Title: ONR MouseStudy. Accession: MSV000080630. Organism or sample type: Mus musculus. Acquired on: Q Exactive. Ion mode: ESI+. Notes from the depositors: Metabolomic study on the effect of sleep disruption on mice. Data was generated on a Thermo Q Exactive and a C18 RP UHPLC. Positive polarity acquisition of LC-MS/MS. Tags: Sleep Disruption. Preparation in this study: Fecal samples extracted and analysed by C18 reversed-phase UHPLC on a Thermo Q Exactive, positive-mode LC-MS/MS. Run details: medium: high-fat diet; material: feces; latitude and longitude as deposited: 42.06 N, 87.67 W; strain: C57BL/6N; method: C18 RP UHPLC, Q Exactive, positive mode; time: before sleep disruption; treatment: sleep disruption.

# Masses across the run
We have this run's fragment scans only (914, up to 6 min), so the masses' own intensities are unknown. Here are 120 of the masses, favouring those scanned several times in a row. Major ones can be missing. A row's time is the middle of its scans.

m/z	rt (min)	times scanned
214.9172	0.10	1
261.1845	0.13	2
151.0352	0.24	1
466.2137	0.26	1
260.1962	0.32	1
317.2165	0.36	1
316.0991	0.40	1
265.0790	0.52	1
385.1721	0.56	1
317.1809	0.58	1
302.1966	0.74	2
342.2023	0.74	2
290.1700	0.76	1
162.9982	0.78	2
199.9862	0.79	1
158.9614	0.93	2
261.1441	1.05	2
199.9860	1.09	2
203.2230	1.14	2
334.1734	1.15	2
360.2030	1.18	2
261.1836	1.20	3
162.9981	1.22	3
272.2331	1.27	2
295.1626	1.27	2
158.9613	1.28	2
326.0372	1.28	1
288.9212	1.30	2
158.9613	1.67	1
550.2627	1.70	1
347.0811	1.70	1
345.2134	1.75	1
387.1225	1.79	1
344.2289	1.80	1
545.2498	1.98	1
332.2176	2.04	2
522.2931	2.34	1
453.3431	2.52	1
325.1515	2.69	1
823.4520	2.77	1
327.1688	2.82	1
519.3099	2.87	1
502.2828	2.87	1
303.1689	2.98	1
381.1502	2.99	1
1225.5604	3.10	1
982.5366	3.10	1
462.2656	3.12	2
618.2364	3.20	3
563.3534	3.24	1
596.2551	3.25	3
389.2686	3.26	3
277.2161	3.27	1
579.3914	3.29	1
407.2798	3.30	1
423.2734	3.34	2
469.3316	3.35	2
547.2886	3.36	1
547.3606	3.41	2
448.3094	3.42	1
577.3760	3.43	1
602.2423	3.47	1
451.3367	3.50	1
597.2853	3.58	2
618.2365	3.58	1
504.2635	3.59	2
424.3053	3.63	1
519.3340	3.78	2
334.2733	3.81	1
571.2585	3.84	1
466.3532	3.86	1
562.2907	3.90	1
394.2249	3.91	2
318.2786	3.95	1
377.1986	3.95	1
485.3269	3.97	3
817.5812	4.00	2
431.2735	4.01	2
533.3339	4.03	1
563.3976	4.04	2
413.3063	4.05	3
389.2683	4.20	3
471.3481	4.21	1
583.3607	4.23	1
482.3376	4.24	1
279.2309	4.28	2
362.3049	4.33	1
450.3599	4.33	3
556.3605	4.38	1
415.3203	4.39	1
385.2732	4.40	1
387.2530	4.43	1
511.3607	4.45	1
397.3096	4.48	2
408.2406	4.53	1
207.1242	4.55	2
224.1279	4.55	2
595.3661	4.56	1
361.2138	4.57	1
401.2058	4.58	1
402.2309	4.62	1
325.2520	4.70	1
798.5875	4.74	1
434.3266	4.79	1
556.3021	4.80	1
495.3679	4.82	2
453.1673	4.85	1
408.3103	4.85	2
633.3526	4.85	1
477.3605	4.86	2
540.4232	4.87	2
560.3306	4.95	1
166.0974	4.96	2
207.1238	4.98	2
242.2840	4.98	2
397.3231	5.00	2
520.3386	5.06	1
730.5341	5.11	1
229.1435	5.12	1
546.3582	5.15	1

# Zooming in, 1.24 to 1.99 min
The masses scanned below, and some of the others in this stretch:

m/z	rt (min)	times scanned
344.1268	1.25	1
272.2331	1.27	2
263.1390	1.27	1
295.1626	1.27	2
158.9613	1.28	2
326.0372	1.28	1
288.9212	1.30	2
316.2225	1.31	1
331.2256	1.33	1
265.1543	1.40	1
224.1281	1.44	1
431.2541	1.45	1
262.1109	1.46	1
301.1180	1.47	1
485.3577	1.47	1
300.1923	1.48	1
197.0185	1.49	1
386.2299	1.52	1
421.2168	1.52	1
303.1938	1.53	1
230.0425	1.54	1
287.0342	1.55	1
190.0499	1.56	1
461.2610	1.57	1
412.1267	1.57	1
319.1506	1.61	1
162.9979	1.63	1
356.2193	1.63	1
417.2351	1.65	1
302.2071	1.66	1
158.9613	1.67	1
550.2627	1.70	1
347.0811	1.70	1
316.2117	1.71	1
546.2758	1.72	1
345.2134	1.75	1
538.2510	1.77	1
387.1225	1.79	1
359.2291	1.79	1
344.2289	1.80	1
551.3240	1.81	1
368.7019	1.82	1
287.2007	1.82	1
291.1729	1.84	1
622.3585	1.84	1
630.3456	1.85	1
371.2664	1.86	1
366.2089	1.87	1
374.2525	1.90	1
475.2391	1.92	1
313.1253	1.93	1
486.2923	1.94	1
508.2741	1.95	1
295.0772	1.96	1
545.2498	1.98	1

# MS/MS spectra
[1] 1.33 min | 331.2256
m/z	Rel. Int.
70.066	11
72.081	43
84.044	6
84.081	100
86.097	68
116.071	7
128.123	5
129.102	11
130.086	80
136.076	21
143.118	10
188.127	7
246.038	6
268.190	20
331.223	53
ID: Likely formula C16H30N2O5 ([M+H]+, ion C16H31N2O5+).
Candidates for C16H30N2O5 [M+H]+, with the chance of each:
0.12 NC(CCCCNC(=O)CCCCCCCCC(=O)O)C(=O)O (in silico)
0.07 NCCCCC(NC(=O)CCCCCCCCC(=O)O)C(=O)O (in silico)
0.81 none of these
Fragment ions:
331.223: precursor
268.190: C15H26NO3+ loss of CH5NO2
188.127: C9H18NO3+
143.118: C7H15N2O+
136.076: C8H10NO+
130.086: C6H12NO2+
129.102: C6H13N2O+
116.071: C5H10NO2+
86.097: C5H12N+
84.081: C5H10N+
84.044: C4H6NO+
72.081: C4H10N+
70.066: C4H8N+

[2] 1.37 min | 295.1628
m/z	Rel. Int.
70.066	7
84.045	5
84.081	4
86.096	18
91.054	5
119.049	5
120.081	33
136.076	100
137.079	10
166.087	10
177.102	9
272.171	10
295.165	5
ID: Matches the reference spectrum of H-Tyr-Leu-OH. Formula C15H22N2O4, ion [M+H]+, structure CC(C)CC(NC(=O)C(N)Cc1ccc(O)cc1)C(=O)O. No standard was run, so an isomer is possible.
Fragment ions:
295.165: precursor
177.102: C10H13N2O+
166.087: C9H12NO2+
136.076: C8H10NO+
120.081: C8H10N+
119.049: C8H7O+
91.054: C7H7+
86.096: C5H12N+
84.081: C5H10N+
84.045: C4H6NO+
70.066: C4H8N+

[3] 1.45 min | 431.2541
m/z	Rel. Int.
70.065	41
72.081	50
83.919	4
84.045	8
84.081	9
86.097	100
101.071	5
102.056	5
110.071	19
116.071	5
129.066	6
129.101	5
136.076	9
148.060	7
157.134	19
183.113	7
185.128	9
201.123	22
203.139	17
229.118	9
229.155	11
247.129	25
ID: Likely formula C19H34N4O7 ([M+H]+, ion C19H35N4O7+).
Fragment ions:
247.129: C10H19N2O5+
229.155: C11H21N2O3+
229.118: C10H17N2O4+
203.139: C9H19N2O3+
201.123: C9H17N2O3+
185.128: C9H17N2O2+
183.113: C9H15N2O2+
157.134: C8H17N2O+
148.060: C5H10NO4+
136.076: C8H10NO+
129.066: C5H9N2O2+
116.071: C5H10NO2+
110.071: C5H8N3+
102.056: C4H8NO2+
101.071: C4H9N2O+
86.097: C5H12N+
84.081: C5H10N+
84.045: C4H6NO+
72.081: C4H10N+
70.065: C4H8N+

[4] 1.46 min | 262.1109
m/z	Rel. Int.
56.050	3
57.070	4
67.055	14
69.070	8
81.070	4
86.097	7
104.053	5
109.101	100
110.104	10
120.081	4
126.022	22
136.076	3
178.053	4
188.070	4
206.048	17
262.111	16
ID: Likely formula C11H19NO4S ([M+H]+, ion C11H20NO4S+).
Fragment ions:
262.111: precursor
206.048: C7H12NO4S+ loss of C4H8
126.022: C2H8NO3S+
109.101: C8H13+
104.053: C4H10NS+
86.097: C5H12N+
69.070: C5H9+
67.055: C5H7+

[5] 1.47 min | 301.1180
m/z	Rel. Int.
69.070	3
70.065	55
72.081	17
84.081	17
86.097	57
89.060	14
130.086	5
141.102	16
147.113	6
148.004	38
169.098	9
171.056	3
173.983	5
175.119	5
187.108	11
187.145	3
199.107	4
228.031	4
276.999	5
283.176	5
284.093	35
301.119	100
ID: Formula candidates: C16H17N2O4+ 0.89. If right, neutral C16H16N2O4, [M+H]+. Under C16H17N2O4+: assigned product ions: 284.093 C16H14NO4+, 171.056 C10H7N2O+, 169.098 C8H13N2O2+, 130.086 C6H12NO2+, 84.081 C5H10N+, 72.081 C4H10N+, 70.065 C4H8N+, 69.070 C5H9+. Neutral losses: NH3 to 284.093.

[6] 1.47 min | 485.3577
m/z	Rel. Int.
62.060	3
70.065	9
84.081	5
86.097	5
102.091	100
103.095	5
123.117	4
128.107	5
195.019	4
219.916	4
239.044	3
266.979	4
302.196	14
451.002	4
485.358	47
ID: Likely CC1(C)CC(OC(=O)CCC(=O)OC2CC(C)(C)N(CCO)C(C)(C)C2)CC(C)(C)N1CCO (C26H48N2O6, [M+H]+).
Candidates for C26H48N2O6 [M+H]+, with the chance of each:
0.70 CC1(C)CC(OC(=O)CCC(=O)OC2CC(C)(C)N(CCO)C(C)(C)C2)CC(C)(C)N1CCO
0.04 CCON1C(C)(C)CC(OC(=O)CCC(=O)OC2CC(C)(C)N(OCC)C(C)(C)C2)CC1(C)C
0.26 none of these
Fragment ions:
485.358: precursor
302.196: C15H28NO5+ (piece *OC(=O)CCC(=O)OC1CC(C)(C)N(CCO)C(C)(C)C1)
128.107: C7H14NO+
123.117: C9H15+
102.091: C5H12NO+
86.097: C5H12N+
84.081: C5H10N+ tetrahydropyridinium (piperidine type)
70.065: C4H8N+

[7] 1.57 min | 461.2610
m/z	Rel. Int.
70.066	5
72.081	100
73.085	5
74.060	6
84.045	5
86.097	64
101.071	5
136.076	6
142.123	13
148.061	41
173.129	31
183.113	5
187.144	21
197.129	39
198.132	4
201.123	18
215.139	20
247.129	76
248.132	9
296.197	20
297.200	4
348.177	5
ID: Likely formula C20H36N4O8 ([M+H]+, ion C20H37N4O8+). Class: Polypeptides.
Candidates for C20H36N4O8 [M+H]+, with the chance of each:
0.07 CC(C)CC(N)C(=O)NC(C(=O)NC(C(=O)NC(CCC(=O)O)C(=O)O)C(C)C)C(C)O (in silico)
0.04 CCC(C)C(N)C(=O)NC(C(=O)NC(C(=O)NC(CCC(=O)O)C(=O)O)C(C)C)C(C)O (in silico)
0.89 none of these
Fragment ions:
348.177: C14H26N3O7+
296.197: C15H26N3O3+
247.129: C10H19N2O5+
215.139: C10H19N2O3+
201.123: C9H17N2O3+
197.129: C10H17N2O2+
187.144: C9H19N2O2+
183.113: C9H15N2O2+
173.129: C8H17N2O2+
148.061: C5H10NO4+
142.123: C8H16NO+
136.076: C8H10NO+
101.071: C4H9N2O+
86.097: C5H12N+
84.045: C4H6NO+
74.060: C3H8NO+
72.081: C4H10N+
70.066: C4H8N+

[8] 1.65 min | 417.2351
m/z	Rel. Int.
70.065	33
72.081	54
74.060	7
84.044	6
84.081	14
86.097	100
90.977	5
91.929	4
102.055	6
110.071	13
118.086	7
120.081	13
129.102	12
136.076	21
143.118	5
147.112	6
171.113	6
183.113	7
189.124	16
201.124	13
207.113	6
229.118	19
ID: Likely formula C18H32N4O7 ([M+H]+, ion C18H33N4O7+).
Fragment ions:
229.118: C10H17N2O4+
207.113: C11H15N2O2+
201.124: C9H17N2O3+
189.124: C8H17N2O3+
183.113: C9H15N2O2+
171.113: C8H15N2O2+
147.112: C6H15N2O2+
143.118: C7H15N2O+
136.076: C8H10NO+
129.102: C6H13N2O+
120.081: C8H10N+
118.086: C5H12NO2+
110.071: C5H8N3+
102.055: C4H8NO2+
86.097: C5H12N+
84.081: C5H10N+
84.044: C4H6NO+
74.060: C3H8NO+
72.081: C4H10N+
70.065: C4H8N+

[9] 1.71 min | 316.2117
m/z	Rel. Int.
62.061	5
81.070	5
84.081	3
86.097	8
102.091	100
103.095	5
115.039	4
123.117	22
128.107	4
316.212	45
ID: Likely formula C16H29NO5 ([M+H]+, ion C16H30NO5+).
Candidates for C16H29NO5 [M+H]+, with the chance of each:
0.11 COC(=O)CCC(=O)OCCN1C(C)(C)CC(O)CC1(C)C
0.03 CC1(C)CC(OC(=O)CCCC(=O)O)CC(C)(C)N1CCO (in silico)
0.03 COC(=O)CCC(=O)OC1CC(C)(C)N(CCO)C(C)(C)C1 (in silico)
0.83 none of these
Fragment ions:
316.212: precursor
123.117: C9H15+
102.091: C5H12NO+
86.097: C5H12N+
81.070: C6H9+
62.061: C2H8NO+

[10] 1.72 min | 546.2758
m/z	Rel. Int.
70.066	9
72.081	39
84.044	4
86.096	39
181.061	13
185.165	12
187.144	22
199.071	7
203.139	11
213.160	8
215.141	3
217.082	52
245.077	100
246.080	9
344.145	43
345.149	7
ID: Likely formula C23H39N5O10 ([M+H]+, ion C23H40N5O10+).
Fragment ions:
344.145: C14H22N3O7+
245.077: C9H13N2O6+
217.082: C8H13N2O5+
213.160: C11H21N2O2+
203.139: C9H19N2O3+
199.071: C8H11N2O4+
187.144: C9H19N2O2+
185.165: C10H21N2O+
181.061: C8H9N2O3+
86.096: C5H12N+
72.081: C4H10N+
70.066: C4H8N+

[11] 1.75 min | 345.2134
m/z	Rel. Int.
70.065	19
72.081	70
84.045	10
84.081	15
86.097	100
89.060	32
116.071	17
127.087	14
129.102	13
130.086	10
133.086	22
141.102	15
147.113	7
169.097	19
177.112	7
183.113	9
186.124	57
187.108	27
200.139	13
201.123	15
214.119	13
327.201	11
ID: Likely formula C15H28N4O5 ([M+H]+, ion C15H29N4O5+).
Fragment ions:
327.201: C15H27N4O4+ loss of H2O
214.119: C9H16N3O3+
201.123: C9H17N2O3+
200.139: C9H18N3O2+
187.108: C8H15N2O3+
186.124: C8H16N3O2+
183.113: C9H15N2O2+
169.097: C8H13N2O2+
147.113: C6H15N2O2+
141.102: C7H13N2O+
133.086: C6H13O3+
130.086: C6H12NO2+
129.102: C6H13N2O+
127.087: C6H11N2O+
116.071: C5H10NO2+
89.060: C4H9O2+
86.097: C5H12N+
84.081: C5H10N+
84.045: C4H6NO+
72.081: C4H10N+
70.065: C4H8N+

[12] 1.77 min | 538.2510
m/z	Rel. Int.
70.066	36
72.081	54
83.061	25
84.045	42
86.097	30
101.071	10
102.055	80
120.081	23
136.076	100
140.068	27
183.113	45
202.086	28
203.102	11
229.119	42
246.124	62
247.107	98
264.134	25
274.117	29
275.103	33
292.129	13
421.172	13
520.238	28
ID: Likely formula C24H35N5O9 ([M+H]+, ion C24H36N5O9+).
Candidates for C24H35N5O9 [M+H]+, with the chance of each:
0.21 CC(C)C(NC(=O)C(CCC(=O)O)NC(=O)C(Cc1ccc(O)cc1)NC(=O)C(N)CCC(N)=O)C(=O)O (in silico)
0.79 none of these
Fragment ions:
520.238: C24H34N5O8+ loss of H2O
421.172: C19H25N4O7+
292.129: C14H18N3O4+
275.103: C14H15N2O4+
274.117: C14H16N3O3+
264.134: C13H18N3O3+
247.107: C13H15N2O3+
246.124: C13H16N3O2+
229.119: C10H17N2O4+
203.102: C8H15N2O4+
202.086: C12H12NO2+
183.113: C9H15N2O2+
140.068: C5H8N4O+•
136.076: C8H10NO+
120.081: C8H10N+
102.055: C4H8NO2+
101.071: C4H9N2O+
86.097: C5H12N+
84.045: C4H6NO+
83.061: C4H7N2+
72.081: C4H10N+
70.066: C4H8N+

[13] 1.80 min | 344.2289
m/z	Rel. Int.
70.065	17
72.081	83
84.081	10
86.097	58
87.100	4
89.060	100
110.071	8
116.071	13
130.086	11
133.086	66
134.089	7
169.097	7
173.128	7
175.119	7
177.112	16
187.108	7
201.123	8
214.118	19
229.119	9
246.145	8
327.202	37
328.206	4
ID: The ion is C14H34NO8+. Class: Organooxygen compounds.
Fragment ions:
327.202: C14H31O8+ loss of NH3
177.112: C8H17O4+
133.086: C6H13O3+
89.060: C4H9O2+

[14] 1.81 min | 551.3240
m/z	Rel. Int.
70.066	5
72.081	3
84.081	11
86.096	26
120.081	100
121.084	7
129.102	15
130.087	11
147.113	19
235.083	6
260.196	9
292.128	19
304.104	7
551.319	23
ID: Low-mass fragments fit 147.113 C6H15N2O2+, 120.081 C8H10N+, 86.096 C5H12N+, 84.081 C5H10N+, 70.066 C4H8N+. Often a marker: 120.081 (phenylalanine immonium), 86.096 (leucine or isoleucine immonium); isomers are possible.

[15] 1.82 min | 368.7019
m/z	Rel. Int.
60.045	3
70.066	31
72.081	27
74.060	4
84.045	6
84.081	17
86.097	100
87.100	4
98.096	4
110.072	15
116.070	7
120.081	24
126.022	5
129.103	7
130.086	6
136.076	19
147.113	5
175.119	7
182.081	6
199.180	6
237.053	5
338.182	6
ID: Low-mass fragments fit 120.081 C8H10N+, 116.070 C5H10NO2+, 86.097 C5H12N+, 84.081 C5H10N+, 84.045 C4H6NO+, 72.081 C4H10N+, 70.066 C4H8N+. Often a marker: 120.081 (phenylalanine immonium), 86.097 (leucine or isoleucine immonium), 84.081 (lysine or pipecolate immonium); isomers are possible.

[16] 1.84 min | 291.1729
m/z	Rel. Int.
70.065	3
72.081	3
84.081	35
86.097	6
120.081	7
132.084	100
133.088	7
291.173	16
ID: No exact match. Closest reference: Met-Leu, CSCCC(N)C(=O)NC(CC(C)C)C(=O)O ([M+H]+ 263.1424), shifted by +28.0313 (+C2H4). Ion C13H27N2O3S+, neutral C13H26N2O3S. The scaffold is a hypothesis.
Fragment ions:
291.173: precursor
132.084: C6H14NS+
120.081: C8H10N+
86.097: C5H12N+
84.081: C5H10N+
70.065: C4H8N+

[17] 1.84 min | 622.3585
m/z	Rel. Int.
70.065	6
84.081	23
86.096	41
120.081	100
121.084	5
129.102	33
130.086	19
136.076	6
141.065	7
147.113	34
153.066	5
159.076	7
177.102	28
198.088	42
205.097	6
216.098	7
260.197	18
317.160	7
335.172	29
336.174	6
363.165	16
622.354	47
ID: Likely formula C29H47N7O8 ([M+H]+, ion C29H48N7O8+). Class: Polypeptides.
Candidates for C29H47N7O8 [M+H]+, with the chance of each:
0.11 CC(C)CC(NC(=O)C(Cc1ccccc1)NC(=O)CNC(=O)C(CO)NC(=O)C(C)N)C(=O)NC(CCCCN)C(=O)O (in silico)
0.89 none of these
Fragment ions:
622.354: precursor
363.165: C17H23N4O5+
260.197: C12H26N3O3+
205.097: C11H13N2O2+
198.088: C8H12N3O3+
177.102: C10H13N2O+
159.076: C6H11N2O3+
153.066: C7H9N2O2+
147.113: C6H15N2O2+
141.065: C6H9N2O2+
136.076: C8H10NO+
130.086: C6H12NO2+
129.102: C6H13N2O+
120.081: C8H10N+
86.096: C5H12N+
84.081: C5H10N+
70.065: C4H8N+

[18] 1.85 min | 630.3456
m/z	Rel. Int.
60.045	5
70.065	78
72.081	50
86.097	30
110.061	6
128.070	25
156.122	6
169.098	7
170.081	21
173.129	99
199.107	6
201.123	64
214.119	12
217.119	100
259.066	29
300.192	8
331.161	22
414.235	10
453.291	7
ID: Low-mass fragments fit 110.061 C6H8NO+, 86.097 C5H12N+, 72.081 C4H10N+, 70.065 C4H8N+, 60.045 C2H6NO+. Often a marker: 86.097 (leucine or isoleucine immonium), 70.065 (proline immonium); isomers are possible.

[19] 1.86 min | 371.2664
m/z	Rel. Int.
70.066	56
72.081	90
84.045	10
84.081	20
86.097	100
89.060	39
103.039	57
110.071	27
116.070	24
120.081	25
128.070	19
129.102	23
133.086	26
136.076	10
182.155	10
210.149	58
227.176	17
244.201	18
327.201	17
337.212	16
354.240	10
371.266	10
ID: Best ion formula, uncertain: C18H35N4O4+.
Fragment ions:
371.266: precursor
354.240: C18H32N3O4+ loss of NH3
327.201: C15H27N4O4+ loss of C3H8
244.201: C12H26N3O2+
227.176: C12H23N2O2+
210.149: C12H20NO2+
182.155: C11H20NO+
136.076: C8H10NO+
129.102: C6H13N2O+
128.070: C6H10NO2+
120.081: C8H10N+
116.070: C5H10NO2+
110.071: C5H8N3+
103.039: C4H7O3+
86.097: C5H12N+
84.081: C5H10N+
84.045: C4H6NO+
72.081: C4H10N+
70.066: C4H8N+

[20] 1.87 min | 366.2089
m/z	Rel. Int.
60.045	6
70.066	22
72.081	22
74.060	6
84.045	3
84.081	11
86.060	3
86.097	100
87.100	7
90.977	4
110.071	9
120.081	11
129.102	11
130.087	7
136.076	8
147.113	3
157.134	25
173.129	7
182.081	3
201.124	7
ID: The ion is C14H33NNaO8+. This ion alone may not settle the call.
Fragment ions:
136.076: C8H10NO+
130.087: C6H12NO2+
120.081: C8H10N+
86.097: C5H12N+
84.081: C5H10N+
74.060: C3H8NO+
72.081: C4H10N+
70.066: C4H8N+
60.045: C2H6NO+

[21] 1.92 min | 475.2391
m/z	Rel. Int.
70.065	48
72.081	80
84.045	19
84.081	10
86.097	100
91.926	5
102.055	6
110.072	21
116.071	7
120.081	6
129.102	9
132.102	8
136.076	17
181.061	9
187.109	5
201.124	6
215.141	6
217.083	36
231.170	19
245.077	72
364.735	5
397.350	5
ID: Likely formula C20H34N4O9 ([M+H]+, ion C20H35N4O9+).
Fragment ions:
245.077: C9H13N2O6+
231.170: C11H23N2O3+
217.083: C8H13N2O5+
201.124: C9H17N2O3+
187.109: C8H15N2O3+
181.061: C8H9N2O3+
136.076: C8H10NO+
132.102: C6H14NO2+
129.102: C6H13N2O+
120.081: C8H10N+
116.071: C5H10NO2+
110.072: C5H8N3+
102.055: C4H8NO2+
86.097: C5H12N+
84.081: C5H10N+
84.045: C4H6NO+
72.081: C4H10N+
70.065: C4H8N+

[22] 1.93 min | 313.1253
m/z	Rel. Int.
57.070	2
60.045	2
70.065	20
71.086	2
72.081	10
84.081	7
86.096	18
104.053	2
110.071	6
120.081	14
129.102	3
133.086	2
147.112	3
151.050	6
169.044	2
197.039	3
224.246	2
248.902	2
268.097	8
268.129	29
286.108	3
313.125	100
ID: Low-mass fragments fit 147.112 C6H15N2O2+, 120.081 C8H10N+, 86.096 C5H12N+, 84.081 C5H10N+, 72.081 C4H10N+, 71.086 C5H11+, 70.065 C4H8N+, 60.045 C2H6NO+, 57.070 C4H9+. Often a marker: 120.081 (phenylalanine immonium), 86.096 (leucine or isoleucine immonium), 84.081 (lysine or pipecolate immonium); isomers are possible.

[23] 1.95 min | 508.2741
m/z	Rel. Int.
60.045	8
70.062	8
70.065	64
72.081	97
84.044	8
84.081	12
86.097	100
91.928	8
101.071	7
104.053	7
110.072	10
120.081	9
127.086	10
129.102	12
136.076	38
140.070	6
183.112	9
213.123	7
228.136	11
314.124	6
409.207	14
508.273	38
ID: Likely formula C22H39N5O7 ([M+Na]+, ion C22H39N5NaO7+). This ion alone may not settle the call.
Fragment ions:
508.273: precursor
314.124: C14H20NO7+
213.123: C10H17N2O3+
183.112: C9H15N2O2+
140.070: C7H10NO2+
136.076: C8H10NO+
129.102: C6H13N2O+
127.086: C6H11N2O+
120.081: C8H10N+
110.072: C5H8N3+
101.071: C4H9N2O+
86.097: C5H12N+
84.081: C5H10N+
84.044: C4H6NO+
72.081: C4H10N+
70.065: C4H8N+
60.045: C2H6NO+

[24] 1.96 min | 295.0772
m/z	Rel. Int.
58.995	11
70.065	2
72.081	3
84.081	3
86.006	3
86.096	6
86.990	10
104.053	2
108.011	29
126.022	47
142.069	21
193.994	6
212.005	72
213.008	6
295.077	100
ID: Likely formula C10H18N2O4S2 ([M+H]+, ion C10H19N2O4S2+).
Candidates for C10H18N2O4S2 [M+H]+, with the chance of each:
0.48 CCC(C)C1=NC(C(=O)NCCS(=O)(=O)O)CS1
0.52 none of these
Fragment ions:
295.077: precursor
212.005: C5H10NO4S2+ loss of C5H9N
193.994: C5H8NO3S2+
142.069: C7H12NS+
126.022: C2H8NO3S+
108.011: C2H6NO2S+
86.990: C3H3OS+
86.096: C5H12N+
72.081: C4H10N+
58.995: C2H3S+

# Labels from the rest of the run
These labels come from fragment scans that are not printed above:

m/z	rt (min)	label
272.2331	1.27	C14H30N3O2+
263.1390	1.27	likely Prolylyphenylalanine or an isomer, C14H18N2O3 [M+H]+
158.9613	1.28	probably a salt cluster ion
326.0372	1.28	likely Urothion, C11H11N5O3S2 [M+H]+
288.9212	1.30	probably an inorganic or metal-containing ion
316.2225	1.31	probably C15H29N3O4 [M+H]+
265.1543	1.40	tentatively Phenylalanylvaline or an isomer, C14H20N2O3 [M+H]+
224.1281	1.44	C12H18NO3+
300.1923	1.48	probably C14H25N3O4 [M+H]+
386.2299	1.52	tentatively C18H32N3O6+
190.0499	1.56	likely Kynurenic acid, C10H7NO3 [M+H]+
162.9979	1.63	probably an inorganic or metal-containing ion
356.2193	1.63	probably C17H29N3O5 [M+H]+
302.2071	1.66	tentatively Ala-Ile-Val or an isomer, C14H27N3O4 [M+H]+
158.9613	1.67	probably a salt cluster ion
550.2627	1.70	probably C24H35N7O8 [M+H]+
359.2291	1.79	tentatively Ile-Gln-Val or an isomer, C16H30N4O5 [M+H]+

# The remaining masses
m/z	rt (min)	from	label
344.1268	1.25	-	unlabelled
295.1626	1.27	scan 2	putatively H-Tyr-Leu-OH or an isomer, C15H22N2O4 [M+H]+
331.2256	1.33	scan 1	probably C16H30N2O5 [M+H]+
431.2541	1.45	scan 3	probably C19H34N4O7 [M+H]+
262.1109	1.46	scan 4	probably C11H19NO4S [M+H]+
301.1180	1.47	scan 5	unlabelled
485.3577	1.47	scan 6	likely CC1(C)CC(OC(=O)CCC(=O)OC2CC(C)(C)N(CCO)C(C)(C)C2)CC(C)(C)N1CCO, C26H48N2O6 [M+H]+, usually a lab contaminant
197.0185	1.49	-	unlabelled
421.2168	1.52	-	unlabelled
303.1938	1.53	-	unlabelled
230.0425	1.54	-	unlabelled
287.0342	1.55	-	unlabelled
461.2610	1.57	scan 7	probably C20H36N4O8 [M+H]+
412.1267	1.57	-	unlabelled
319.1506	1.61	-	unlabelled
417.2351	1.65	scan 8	probably C18H32N4O7 [M+H]+
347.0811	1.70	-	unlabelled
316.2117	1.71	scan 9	probably C16H29NO5 [M+H]+
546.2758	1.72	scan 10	probably C23H39N5O10 [M+H]+
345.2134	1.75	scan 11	probably C15H28N4O5 [M+H]+
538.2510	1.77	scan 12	probably C24H35N5O9 [M+H]+
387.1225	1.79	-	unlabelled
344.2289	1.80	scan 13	C14H34NO8+
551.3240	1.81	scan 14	unlabelled
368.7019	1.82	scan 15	unlabelled
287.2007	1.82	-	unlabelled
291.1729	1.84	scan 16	probably C13H26N2O3S [M+H]+
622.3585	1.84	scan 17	probably C29H47N7O8 [M+H]+
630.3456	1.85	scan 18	unlabelled
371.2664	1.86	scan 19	tentatively C18H35N4O4+
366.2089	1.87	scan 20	probably C14H33NNaO8+
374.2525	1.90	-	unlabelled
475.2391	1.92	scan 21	probably C20H34N4O9 [M+H]+
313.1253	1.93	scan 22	unlabelled
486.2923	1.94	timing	probably [M+H]+ of the molecule that gives 508.2741 (C22H39N5O7)
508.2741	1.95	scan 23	probably C22H39N5O7 [M+Na]+
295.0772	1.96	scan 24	probably C10H18N2O4S2 [M+H]+
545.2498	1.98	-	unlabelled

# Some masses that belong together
- At 1.95 min, 2 masses probably come from one molecule, C22H39N5O7: 508.2741 [M+Na]+ and 486.2923 [M+H]+.